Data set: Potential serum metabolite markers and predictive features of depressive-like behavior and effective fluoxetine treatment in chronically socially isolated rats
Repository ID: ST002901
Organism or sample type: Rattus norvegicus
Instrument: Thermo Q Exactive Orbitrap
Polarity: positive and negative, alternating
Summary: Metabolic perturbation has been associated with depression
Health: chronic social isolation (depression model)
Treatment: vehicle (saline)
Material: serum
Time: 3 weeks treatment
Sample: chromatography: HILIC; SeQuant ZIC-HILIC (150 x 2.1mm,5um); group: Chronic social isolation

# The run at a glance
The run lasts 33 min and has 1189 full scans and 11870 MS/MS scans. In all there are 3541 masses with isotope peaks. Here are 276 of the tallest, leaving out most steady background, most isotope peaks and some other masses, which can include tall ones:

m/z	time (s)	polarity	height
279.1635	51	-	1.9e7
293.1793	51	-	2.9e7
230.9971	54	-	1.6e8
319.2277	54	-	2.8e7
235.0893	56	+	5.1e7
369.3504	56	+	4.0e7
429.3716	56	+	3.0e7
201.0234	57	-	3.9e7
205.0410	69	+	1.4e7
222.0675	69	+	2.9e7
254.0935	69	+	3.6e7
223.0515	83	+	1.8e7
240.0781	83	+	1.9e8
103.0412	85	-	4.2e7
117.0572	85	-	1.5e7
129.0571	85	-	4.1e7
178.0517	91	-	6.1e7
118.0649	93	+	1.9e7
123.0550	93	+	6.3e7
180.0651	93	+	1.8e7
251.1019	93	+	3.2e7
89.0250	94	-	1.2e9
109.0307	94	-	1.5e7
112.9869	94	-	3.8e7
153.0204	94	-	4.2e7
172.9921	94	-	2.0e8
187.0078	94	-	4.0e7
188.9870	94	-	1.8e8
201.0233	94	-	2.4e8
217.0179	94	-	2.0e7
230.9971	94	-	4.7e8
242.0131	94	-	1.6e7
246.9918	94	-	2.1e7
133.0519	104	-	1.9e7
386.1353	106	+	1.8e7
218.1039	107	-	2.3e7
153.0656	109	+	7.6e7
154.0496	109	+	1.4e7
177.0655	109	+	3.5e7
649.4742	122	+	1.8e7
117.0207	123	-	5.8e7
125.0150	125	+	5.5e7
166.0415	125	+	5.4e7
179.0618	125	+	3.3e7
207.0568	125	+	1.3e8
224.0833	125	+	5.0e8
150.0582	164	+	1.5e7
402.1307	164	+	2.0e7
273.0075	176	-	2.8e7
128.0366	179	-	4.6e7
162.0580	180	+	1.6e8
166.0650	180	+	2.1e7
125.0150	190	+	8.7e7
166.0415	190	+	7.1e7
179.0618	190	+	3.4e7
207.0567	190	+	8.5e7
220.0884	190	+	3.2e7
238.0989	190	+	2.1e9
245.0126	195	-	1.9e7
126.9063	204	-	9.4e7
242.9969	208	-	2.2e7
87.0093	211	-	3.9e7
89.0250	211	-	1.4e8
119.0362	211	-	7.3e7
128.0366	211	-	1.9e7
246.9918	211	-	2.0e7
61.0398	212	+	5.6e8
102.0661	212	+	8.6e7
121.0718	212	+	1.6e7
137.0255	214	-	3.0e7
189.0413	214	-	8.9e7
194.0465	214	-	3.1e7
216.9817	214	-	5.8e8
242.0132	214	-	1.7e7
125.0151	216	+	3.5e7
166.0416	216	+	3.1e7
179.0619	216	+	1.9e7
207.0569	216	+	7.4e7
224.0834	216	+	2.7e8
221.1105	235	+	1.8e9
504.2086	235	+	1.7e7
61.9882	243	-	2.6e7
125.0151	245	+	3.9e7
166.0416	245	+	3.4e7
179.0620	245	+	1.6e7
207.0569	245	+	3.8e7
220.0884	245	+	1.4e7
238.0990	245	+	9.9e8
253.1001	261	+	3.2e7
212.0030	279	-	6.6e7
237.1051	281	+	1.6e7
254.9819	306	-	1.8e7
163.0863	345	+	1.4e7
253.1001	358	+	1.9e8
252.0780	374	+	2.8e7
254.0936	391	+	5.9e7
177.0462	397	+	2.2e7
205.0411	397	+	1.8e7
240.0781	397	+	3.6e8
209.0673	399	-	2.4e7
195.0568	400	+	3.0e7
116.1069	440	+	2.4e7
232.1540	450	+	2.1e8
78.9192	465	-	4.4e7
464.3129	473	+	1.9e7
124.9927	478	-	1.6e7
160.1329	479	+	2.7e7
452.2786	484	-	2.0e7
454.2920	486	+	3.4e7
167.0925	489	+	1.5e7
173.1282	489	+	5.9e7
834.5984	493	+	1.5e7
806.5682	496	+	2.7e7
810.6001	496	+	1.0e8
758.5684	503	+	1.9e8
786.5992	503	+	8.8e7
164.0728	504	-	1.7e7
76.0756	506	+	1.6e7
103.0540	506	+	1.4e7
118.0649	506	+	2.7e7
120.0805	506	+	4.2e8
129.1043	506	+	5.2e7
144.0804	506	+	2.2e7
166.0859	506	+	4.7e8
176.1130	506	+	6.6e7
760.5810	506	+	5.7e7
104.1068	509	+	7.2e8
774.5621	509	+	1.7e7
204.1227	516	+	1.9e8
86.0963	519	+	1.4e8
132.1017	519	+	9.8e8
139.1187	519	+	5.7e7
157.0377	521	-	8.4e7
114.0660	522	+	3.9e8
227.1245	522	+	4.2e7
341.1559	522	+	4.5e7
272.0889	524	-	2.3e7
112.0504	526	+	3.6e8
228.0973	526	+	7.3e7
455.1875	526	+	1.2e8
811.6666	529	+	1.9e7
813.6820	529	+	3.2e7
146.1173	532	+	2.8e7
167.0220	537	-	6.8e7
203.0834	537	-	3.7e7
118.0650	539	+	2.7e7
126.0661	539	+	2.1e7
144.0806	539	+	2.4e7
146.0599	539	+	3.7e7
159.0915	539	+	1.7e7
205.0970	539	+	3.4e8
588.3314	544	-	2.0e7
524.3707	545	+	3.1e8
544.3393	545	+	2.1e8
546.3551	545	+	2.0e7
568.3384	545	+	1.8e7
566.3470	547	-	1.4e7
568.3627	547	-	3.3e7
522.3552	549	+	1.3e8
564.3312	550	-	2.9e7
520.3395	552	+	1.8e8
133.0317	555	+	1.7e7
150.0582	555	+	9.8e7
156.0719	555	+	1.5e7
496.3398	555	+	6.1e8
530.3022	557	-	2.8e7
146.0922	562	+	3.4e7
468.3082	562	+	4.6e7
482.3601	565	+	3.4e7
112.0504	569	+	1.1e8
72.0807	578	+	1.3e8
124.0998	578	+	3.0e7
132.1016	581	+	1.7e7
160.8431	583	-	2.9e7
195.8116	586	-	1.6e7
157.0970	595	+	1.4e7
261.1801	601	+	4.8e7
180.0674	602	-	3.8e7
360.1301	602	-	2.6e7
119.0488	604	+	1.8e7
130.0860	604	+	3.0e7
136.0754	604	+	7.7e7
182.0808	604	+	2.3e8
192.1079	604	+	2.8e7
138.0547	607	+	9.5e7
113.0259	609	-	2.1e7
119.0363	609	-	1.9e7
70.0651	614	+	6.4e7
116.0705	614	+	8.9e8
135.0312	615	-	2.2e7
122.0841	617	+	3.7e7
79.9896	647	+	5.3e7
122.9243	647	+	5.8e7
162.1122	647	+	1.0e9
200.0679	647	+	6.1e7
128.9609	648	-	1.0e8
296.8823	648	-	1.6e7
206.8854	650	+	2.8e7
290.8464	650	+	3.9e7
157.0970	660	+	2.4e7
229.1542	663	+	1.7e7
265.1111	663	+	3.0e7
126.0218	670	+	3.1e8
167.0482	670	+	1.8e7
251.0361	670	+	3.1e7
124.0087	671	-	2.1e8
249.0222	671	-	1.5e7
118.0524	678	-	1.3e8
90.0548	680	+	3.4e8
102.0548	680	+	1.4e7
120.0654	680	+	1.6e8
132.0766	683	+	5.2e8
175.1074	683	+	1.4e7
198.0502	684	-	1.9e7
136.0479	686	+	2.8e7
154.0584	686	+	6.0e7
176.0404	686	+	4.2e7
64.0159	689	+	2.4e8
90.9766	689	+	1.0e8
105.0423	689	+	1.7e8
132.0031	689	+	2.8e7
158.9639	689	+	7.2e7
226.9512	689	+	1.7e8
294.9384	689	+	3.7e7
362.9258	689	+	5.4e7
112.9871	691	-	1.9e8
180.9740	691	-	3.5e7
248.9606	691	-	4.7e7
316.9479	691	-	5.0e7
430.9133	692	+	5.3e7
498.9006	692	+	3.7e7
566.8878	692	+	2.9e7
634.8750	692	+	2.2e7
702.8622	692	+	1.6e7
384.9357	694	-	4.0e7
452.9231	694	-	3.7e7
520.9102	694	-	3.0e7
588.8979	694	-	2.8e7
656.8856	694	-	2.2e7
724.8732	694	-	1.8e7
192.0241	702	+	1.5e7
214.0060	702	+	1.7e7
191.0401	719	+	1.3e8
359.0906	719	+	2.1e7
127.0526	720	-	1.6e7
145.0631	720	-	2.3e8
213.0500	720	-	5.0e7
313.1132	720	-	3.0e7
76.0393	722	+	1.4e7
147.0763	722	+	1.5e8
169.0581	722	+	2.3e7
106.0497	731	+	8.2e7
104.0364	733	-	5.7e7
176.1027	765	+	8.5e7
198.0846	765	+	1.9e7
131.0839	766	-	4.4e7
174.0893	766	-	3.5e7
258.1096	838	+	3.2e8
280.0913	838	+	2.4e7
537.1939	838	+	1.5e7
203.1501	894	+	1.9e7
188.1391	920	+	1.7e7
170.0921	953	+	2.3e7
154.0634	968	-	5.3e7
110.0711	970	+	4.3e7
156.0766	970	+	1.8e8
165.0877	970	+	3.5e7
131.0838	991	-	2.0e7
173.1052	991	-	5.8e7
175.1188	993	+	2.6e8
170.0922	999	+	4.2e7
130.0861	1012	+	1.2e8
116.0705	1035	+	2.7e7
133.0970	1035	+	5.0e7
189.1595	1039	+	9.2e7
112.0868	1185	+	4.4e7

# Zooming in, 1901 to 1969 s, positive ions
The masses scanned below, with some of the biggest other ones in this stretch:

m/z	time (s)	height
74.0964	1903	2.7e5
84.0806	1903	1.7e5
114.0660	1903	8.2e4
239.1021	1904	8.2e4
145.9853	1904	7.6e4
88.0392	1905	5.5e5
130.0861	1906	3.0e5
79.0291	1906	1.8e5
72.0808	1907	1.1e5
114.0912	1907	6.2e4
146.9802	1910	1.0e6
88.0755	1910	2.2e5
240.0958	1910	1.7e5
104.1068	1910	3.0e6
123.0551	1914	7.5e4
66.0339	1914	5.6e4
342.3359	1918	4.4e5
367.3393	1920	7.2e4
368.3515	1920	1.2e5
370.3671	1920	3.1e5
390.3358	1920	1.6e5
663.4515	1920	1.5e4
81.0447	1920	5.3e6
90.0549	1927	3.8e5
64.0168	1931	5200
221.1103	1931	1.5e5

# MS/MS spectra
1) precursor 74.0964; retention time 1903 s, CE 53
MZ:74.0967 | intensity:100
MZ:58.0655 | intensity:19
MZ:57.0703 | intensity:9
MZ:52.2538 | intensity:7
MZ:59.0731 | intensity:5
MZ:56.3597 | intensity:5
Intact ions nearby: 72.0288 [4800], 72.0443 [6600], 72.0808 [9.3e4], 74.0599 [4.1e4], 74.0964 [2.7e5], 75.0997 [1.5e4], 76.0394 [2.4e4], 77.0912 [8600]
Composition C4H12N+; not identified further.
Peak assignments: 74.0967: precursor; 58.0655: C3H8N+ (loss of CH4); 57.0703: C4H9+ (loss of NH3)

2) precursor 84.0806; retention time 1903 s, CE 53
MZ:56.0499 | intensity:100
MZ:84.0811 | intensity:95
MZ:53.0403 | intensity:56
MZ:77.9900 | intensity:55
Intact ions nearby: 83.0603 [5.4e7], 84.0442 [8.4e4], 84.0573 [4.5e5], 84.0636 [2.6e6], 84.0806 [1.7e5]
Ion C5H10N+, likely [M+H]+ of C5H9N; structure open. The spectrum may be mixed.

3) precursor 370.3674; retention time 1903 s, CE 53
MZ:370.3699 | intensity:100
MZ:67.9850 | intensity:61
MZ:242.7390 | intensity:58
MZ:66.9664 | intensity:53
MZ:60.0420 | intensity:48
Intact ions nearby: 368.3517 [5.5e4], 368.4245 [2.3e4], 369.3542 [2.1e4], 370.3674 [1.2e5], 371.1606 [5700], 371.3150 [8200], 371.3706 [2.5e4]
Composition C23H48NO2+; not identified further. This scan alone may not settle the call. Much of the strong signal is not assigned to this ion.

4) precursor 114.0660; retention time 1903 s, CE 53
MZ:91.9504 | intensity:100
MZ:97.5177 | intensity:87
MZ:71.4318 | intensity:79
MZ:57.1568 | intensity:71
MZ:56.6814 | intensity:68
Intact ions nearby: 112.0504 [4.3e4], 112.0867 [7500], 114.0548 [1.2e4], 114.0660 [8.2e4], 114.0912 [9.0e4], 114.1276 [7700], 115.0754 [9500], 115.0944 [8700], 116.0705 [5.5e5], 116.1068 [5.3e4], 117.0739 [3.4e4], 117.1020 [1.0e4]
Tentative composition C4H8N3O+. This scan alone may not settle the call. Much of the strong signal is not assigned to this ion. The spectrum may be mixed.

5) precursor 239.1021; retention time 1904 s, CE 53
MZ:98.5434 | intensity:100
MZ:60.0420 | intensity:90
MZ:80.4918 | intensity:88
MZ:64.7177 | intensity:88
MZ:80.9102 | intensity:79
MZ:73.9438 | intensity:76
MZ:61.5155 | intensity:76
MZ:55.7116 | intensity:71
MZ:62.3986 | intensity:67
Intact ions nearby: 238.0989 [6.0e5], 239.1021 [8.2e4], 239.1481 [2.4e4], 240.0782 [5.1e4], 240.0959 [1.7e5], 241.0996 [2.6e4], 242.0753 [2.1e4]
Tentative composition C11H15N2O4+. This scan alone may not settle the call. Much of the strong signal is not assigned to this ion.

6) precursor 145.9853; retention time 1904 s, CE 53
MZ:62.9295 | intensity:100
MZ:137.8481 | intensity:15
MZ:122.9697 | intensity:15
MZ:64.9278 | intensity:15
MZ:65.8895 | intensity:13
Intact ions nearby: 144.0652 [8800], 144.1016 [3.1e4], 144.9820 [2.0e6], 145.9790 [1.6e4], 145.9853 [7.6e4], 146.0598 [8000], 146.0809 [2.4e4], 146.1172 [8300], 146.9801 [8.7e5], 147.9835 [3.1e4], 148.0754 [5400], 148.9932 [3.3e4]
Likely inorganic or metal-containing ion.

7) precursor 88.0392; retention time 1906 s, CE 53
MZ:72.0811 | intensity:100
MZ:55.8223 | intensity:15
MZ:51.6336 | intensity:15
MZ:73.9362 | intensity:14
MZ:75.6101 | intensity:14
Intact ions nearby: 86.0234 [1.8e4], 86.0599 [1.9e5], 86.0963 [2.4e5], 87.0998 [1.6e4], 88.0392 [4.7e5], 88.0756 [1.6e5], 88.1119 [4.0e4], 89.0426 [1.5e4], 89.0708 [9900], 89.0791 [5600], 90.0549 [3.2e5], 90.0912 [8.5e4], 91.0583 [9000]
Tentative composition C3H6NO2+. This scan alone may not settle the call. Much of the strong signal is not assigned to this ion.

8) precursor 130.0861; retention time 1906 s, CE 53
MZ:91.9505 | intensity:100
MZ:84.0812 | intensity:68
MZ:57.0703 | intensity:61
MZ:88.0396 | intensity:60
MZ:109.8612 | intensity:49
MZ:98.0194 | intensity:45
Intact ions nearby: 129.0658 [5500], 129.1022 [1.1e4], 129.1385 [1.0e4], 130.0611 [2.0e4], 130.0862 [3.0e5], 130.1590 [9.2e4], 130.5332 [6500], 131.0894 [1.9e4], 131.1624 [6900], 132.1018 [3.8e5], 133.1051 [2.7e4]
Composition C6H12NO2+; not identified further.

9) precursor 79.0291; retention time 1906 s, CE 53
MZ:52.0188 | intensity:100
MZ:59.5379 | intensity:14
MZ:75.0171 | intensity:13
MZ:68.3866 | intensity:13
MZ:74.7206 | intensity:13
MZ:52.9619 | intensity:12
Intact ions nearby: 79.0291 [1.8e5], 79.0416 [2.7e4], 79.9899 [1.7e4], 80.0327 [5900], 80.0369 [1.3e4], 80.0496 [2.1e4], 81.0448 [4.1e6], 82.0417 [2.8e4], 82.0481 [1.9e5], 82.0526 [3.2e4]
Ion C4H3N2+, likely [M+H]+ of C4H2N2; structure open.
Peak assignments: 52.0188: C3H2N+ (loss of HCN)
Chance of each structure for C4H2N2 [M+H]+: 15% fumaronitrile, N#CC=CC#N; 85% none of these

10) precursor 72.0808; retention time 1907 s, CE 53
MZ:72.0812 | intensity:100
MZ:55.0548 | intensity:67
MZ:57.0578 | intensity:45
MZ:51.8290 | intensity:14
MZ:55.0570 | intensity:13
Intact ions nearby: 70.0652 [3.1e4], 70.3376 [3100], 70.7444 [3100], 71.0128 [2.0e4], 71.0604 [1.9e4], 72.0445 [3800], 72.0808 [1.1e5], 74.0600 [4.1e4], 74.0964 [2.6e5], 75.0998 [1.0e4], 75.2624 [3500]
Ion C4H10N+, likely [M+H]+ of C4H9N; structure open.
Peak assignments: 72.0812: precursor; 55.0548: C4H7+ (loss of NH3)

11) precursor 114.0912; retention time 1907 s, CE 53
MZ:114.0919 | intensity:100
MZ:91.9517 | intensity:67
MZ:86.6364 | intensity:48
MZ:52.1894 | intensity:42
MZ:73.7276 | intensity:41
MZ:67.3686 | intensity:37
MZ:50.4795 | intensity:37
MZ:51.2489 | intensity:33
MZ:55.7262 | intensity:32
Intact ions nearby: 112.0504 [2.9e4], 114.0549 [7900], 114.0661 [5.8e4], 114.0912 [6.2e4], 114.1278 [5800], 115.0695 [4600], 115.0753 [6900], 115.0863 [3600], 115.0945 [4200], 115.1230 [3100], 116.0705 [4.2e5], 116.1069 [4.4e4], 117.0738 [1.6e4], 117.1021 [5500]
Tentative composition C6H12NO+. This scan alone may not settle the call. Much of the strong signal is not assigned to this ion. The spectrum may be mixed.

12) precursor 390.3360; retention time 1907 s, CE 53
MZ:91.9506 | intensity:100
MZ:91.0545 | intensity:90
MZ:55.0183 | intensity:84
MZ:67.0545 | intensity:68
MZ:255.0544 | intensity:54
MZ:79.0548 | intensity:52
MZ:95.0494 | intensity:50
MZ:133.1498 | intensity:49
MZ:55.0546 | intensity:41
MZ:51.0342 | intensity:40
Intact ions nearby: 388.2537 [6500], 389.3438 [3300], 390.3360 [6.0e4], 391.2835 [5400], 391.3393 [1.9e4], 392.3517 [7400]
Tentative composition C25H44NO2+.
Peak assignments: 95.0494: C6H7O+; 91.0545: C7H7+; 79.0548: C6H7+; 67.0545: C5H7+; 55.0546: C4H7+; 55.0183: C3H3O+

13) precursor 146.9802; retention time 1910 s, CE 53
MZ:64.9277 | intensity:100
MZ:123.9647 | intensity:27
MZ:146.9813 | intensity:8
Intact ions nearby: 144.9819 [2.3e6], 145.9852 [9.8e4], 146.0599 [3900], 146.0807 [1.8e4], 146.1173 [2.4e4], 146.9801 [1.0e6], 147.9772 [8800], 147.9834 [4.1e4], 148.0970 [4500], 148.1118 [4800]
Likely inorganic or metal-containing ion.

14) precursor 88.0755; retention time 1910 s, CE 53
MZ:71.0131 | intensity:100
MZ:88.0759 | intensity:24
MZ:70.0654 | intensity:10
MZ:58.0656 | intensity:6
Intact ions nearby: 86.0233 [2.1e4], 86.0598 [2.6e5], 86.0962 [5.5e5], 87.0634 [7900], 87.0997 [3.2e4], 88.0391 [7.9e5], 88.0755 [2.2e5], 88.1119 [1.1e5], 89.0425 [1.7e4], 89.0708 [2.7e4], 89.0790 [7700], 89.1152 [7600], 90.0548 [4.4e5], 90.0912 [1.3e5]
Composition C4H10NO+; not identified further. Much of the strong signal is not assigned to this ion. The spectrum may be mixed.

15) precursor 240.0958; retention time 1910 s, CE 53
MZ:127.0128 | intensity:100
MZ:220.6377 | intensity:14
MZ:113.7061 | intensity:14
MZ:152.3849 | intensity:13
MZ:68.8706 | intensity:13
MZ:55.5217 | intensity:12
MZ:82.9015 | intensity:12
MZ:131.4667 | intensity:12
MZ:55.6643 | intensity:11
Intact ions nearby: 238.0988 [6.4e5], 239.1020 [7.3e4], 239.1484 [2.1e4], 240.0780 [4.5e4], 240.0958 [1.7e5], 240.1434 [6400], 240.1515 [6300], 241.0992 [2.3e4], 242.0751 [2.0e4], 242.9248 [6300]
Composition C13H17ClNO+; not identified further. What was isolated is the M+2 isotope of that ion.

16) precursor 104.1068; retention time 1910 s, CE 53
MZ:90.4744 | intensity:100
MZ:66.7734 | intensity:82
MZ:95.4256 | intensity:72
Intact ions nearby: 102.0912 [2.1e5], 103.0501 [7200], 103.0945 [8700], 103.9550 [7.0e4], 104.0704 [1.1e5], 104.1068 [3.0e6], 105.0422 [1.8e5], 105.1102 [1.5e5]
Composition C5H14NO+; not identified further. This scan alone may not settle the call. Much of the strong signal is not assigned to this ion.

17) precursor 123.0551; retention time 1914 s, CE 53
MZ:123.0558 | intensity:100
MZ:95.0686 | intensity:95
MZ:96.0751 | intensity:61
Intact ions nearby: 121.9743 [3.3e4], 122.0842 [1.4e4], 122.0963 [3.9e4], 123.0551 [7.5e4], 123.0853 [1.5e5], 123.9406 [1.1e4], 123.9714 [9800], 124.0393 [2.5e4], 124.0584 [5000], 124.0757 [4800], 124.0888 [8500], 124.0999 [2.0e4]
Composition C6H7N2O+; not identified further. This scan alone may not settle the call. The spectrum may be mixed.

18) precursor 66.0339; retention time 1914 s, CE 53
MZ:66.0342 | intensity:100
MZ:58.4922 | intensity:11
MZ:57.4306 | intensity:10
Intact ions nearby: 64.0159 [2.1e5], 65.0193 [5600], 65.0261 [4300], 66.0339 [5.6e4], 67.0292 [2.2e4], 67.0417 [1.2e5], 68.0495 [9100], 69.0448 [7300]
Tentative composition C4H4N+. This ion alone may not settle the call.

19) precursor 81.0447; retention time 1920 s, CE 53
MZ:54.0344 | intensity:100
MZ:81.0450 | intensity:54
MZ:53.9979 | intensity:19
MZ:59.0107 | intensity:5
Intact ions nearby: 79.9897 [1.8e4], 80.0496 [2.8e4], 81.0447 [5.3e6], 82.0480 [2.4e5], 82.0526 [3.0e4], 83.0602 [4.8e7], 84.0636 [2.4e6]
Ion C4H5N2+, likely [M+H]+ of C4H4N2; structure open.
Peak assignments: 81.0450: precursor; 54.0344: C3H4N+ (loss of HCN)
Chance of each structure for C4H4N2 [M+H]+: 15% Pyridazine, c1ccnnc1; 15% Pyrimidine, c1cncnc1; 6% cyclobut-3-ene-1,2-diimine, N=c1ccc1=N; 6% Pyrazine, c1cnccn1; 58% none of these

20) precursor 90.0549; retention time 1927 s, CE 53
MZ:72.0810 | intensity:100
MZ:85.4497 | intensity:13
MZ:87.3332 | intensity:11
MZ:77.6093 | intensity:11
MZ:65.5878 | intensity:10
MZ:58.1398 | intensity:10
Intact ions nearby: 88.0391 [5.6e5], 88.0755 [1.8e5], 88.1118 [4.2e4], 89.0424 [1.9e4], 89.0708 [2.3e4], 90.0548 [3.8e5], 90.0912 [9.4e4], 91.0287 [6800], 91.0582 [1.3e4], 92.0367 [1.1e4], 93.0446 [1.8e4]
Composition C3H8NO2+; not identified further. This scan alone may not settle the call. Much of the strong signal is not assigned to this ion.

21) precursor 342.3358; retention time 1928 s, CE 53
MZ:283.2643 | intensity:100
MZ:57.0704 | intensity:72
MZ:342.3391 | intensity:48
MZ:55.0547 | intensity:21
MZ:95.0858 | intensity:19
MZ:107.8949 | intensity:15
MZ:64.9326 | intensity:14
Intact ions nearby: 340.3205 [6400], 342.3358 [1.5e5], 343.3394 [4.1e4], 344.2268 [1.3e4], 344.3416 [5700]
Tentatively hexadecanoylcholine, CCCCCCCCCCCCCCCC(=O)OCC[N+](C)(C)C or a related isomer (C21H44NO2, [M]+). Class: Organonitrogen compounds.
Peak assignments: 342.3391: precursor; 283.2643: C18H35O2+ (loss of C3H9N); 95.0858: C7H11+; 57.0704: C4H9+; 55.0547: C4H7+
Chance of each structure for C21H44NO2 [M]+: 39% hexadecanoylcholine, CCCCCCCCCCCCCCCC(=O)OCC[N+](C)(C)C; 61% none of these

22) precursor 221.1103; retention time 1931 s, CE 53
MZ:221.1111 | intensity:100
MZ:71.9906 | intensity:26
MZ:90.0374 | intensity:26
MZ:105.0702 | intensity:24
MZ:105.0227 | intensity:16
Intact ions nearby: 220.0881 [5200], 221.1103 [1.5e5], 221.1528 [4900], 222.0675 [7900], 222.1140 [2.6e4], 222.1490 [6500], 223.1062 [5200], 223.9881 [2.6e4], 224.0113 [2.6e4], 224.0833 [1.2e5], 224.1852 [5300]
[M+H]+ of C12H16N2S, probably Xylazine, Cc1cccc(C)c1NC1=NCCCS1.
Peak assignments: 221.1111: precursor; 105.0702: C8H9+ (piece *c1c(C)cccc1C); 90.0374: C3H8NS+; 71.9906: C2H2NS+
Chance of each structure for C12H16N2S [M+H]+: 71% Xylazine, Cc1cccc(C)c1NC1=NCCCS1; 5% N-(2,3-dimethylphenyl)-5,6-dihydro-4H-1,3-thiazin-2-amine, Cc1cccc(NC2=NCCCS2)c1C; 24% none of these

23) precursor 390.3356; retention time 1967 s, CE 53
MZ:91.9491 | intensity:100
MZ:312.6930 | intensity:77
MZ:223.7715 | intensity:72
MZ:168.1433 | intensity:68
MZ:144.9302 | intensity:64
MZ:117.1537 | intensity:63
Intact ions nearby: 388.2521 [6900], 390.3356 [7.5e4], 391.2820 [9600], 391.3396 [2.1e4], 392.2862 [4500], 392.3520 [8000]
Composition C25H44NO2+; not identified further. This scan alone may not settle the call. Much of the strong signal is not assigned to this ion.

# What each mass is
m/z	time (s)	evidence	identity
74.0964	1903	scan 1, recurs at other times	C4H12N+ (perhaps background, or a peak's tail)
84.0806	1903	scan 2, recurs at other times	probably C5H9N [M+H]+ (the spectrum may be mixed) (perhaps background, or a peak's tail)
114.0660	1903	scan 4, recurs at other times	tentatively C4H8N3O+ (the spectrum may be mixed) (perhaps background, or a peak's tail)
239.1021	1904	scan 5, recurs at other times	tentatively C11H15N2O4+ (the spectrum may be mixed) (perhaps background, or a peak's tail)
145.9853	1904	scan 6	probably an inorganic or metal-containing ion
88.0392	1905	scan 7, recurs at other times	tentatively C3H6NO2+ (the spectrum may be mixed) (perhaps background, or a peak's tail)
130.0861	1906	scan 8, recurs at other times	probably C6H12NO2+ (perhaps background, or a peak's tail)
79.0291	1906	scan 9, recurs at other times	probably C4H2N2 [M+H]+ (perhaps background, or a peak's tail)
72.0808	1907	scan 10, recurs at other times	probably C4H9N [M+H]+ (perhaps background, or a peak's tail)
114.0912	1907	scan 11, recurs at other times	tentatively C6H12NO+ (the spectrum may be mixed) (perhaps background, or a peak's tail)
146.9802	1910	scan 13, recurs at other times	probably an inorganic or metal-containing ion (perhaps background, or a peak's tail)
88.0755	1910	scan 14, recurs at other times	probably C4H10NO+ (the spectrum may be mixed) (perhaps background, or a peak's tail)
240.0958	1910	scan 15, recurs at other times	perhaps an isotope peak of C13H17ClNO+ (perhaps background, or a peak's tail)
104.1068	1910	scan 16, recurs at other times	probably C5H14NO+ (the spectrum may be mixed) (perhaps background, or a peak's tail)
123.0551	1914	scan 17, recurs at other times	probably C6H7N2O+ (the spectrum may be mixed) (perhaps background, or a peak's tail)
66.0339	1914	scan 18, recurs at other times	tentatively C4H4N+ (perhaps background, or a peak's tail)
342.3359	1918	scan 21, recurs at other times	tentatively hexadecanoylcholine or an isomer, C21H44NO2 [M]+ (perhaps background, or a peak's tail)
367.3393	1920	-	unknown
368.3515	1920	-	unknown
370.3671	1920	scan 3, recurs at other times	probably C23H48NO2+ (the spectrum may be mixed) (perhaps background, or a peak's tail)
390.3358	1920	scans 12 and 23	tentatively C25H44NO2+
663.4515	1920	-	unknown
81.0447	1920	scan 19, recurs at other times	probably C4H4N2 [M+H]+ (perhaps background, or a peak's tail)
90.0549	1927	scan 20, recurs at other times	probably C3H8NO2+ (the spectrum may be mixed) (perhaps background, or a peak's tail)
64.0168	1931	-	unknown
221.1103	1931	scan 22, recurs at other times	likely Xylazine, C12H16N2S [M+H]+ (perhaps background, or a peak's tail)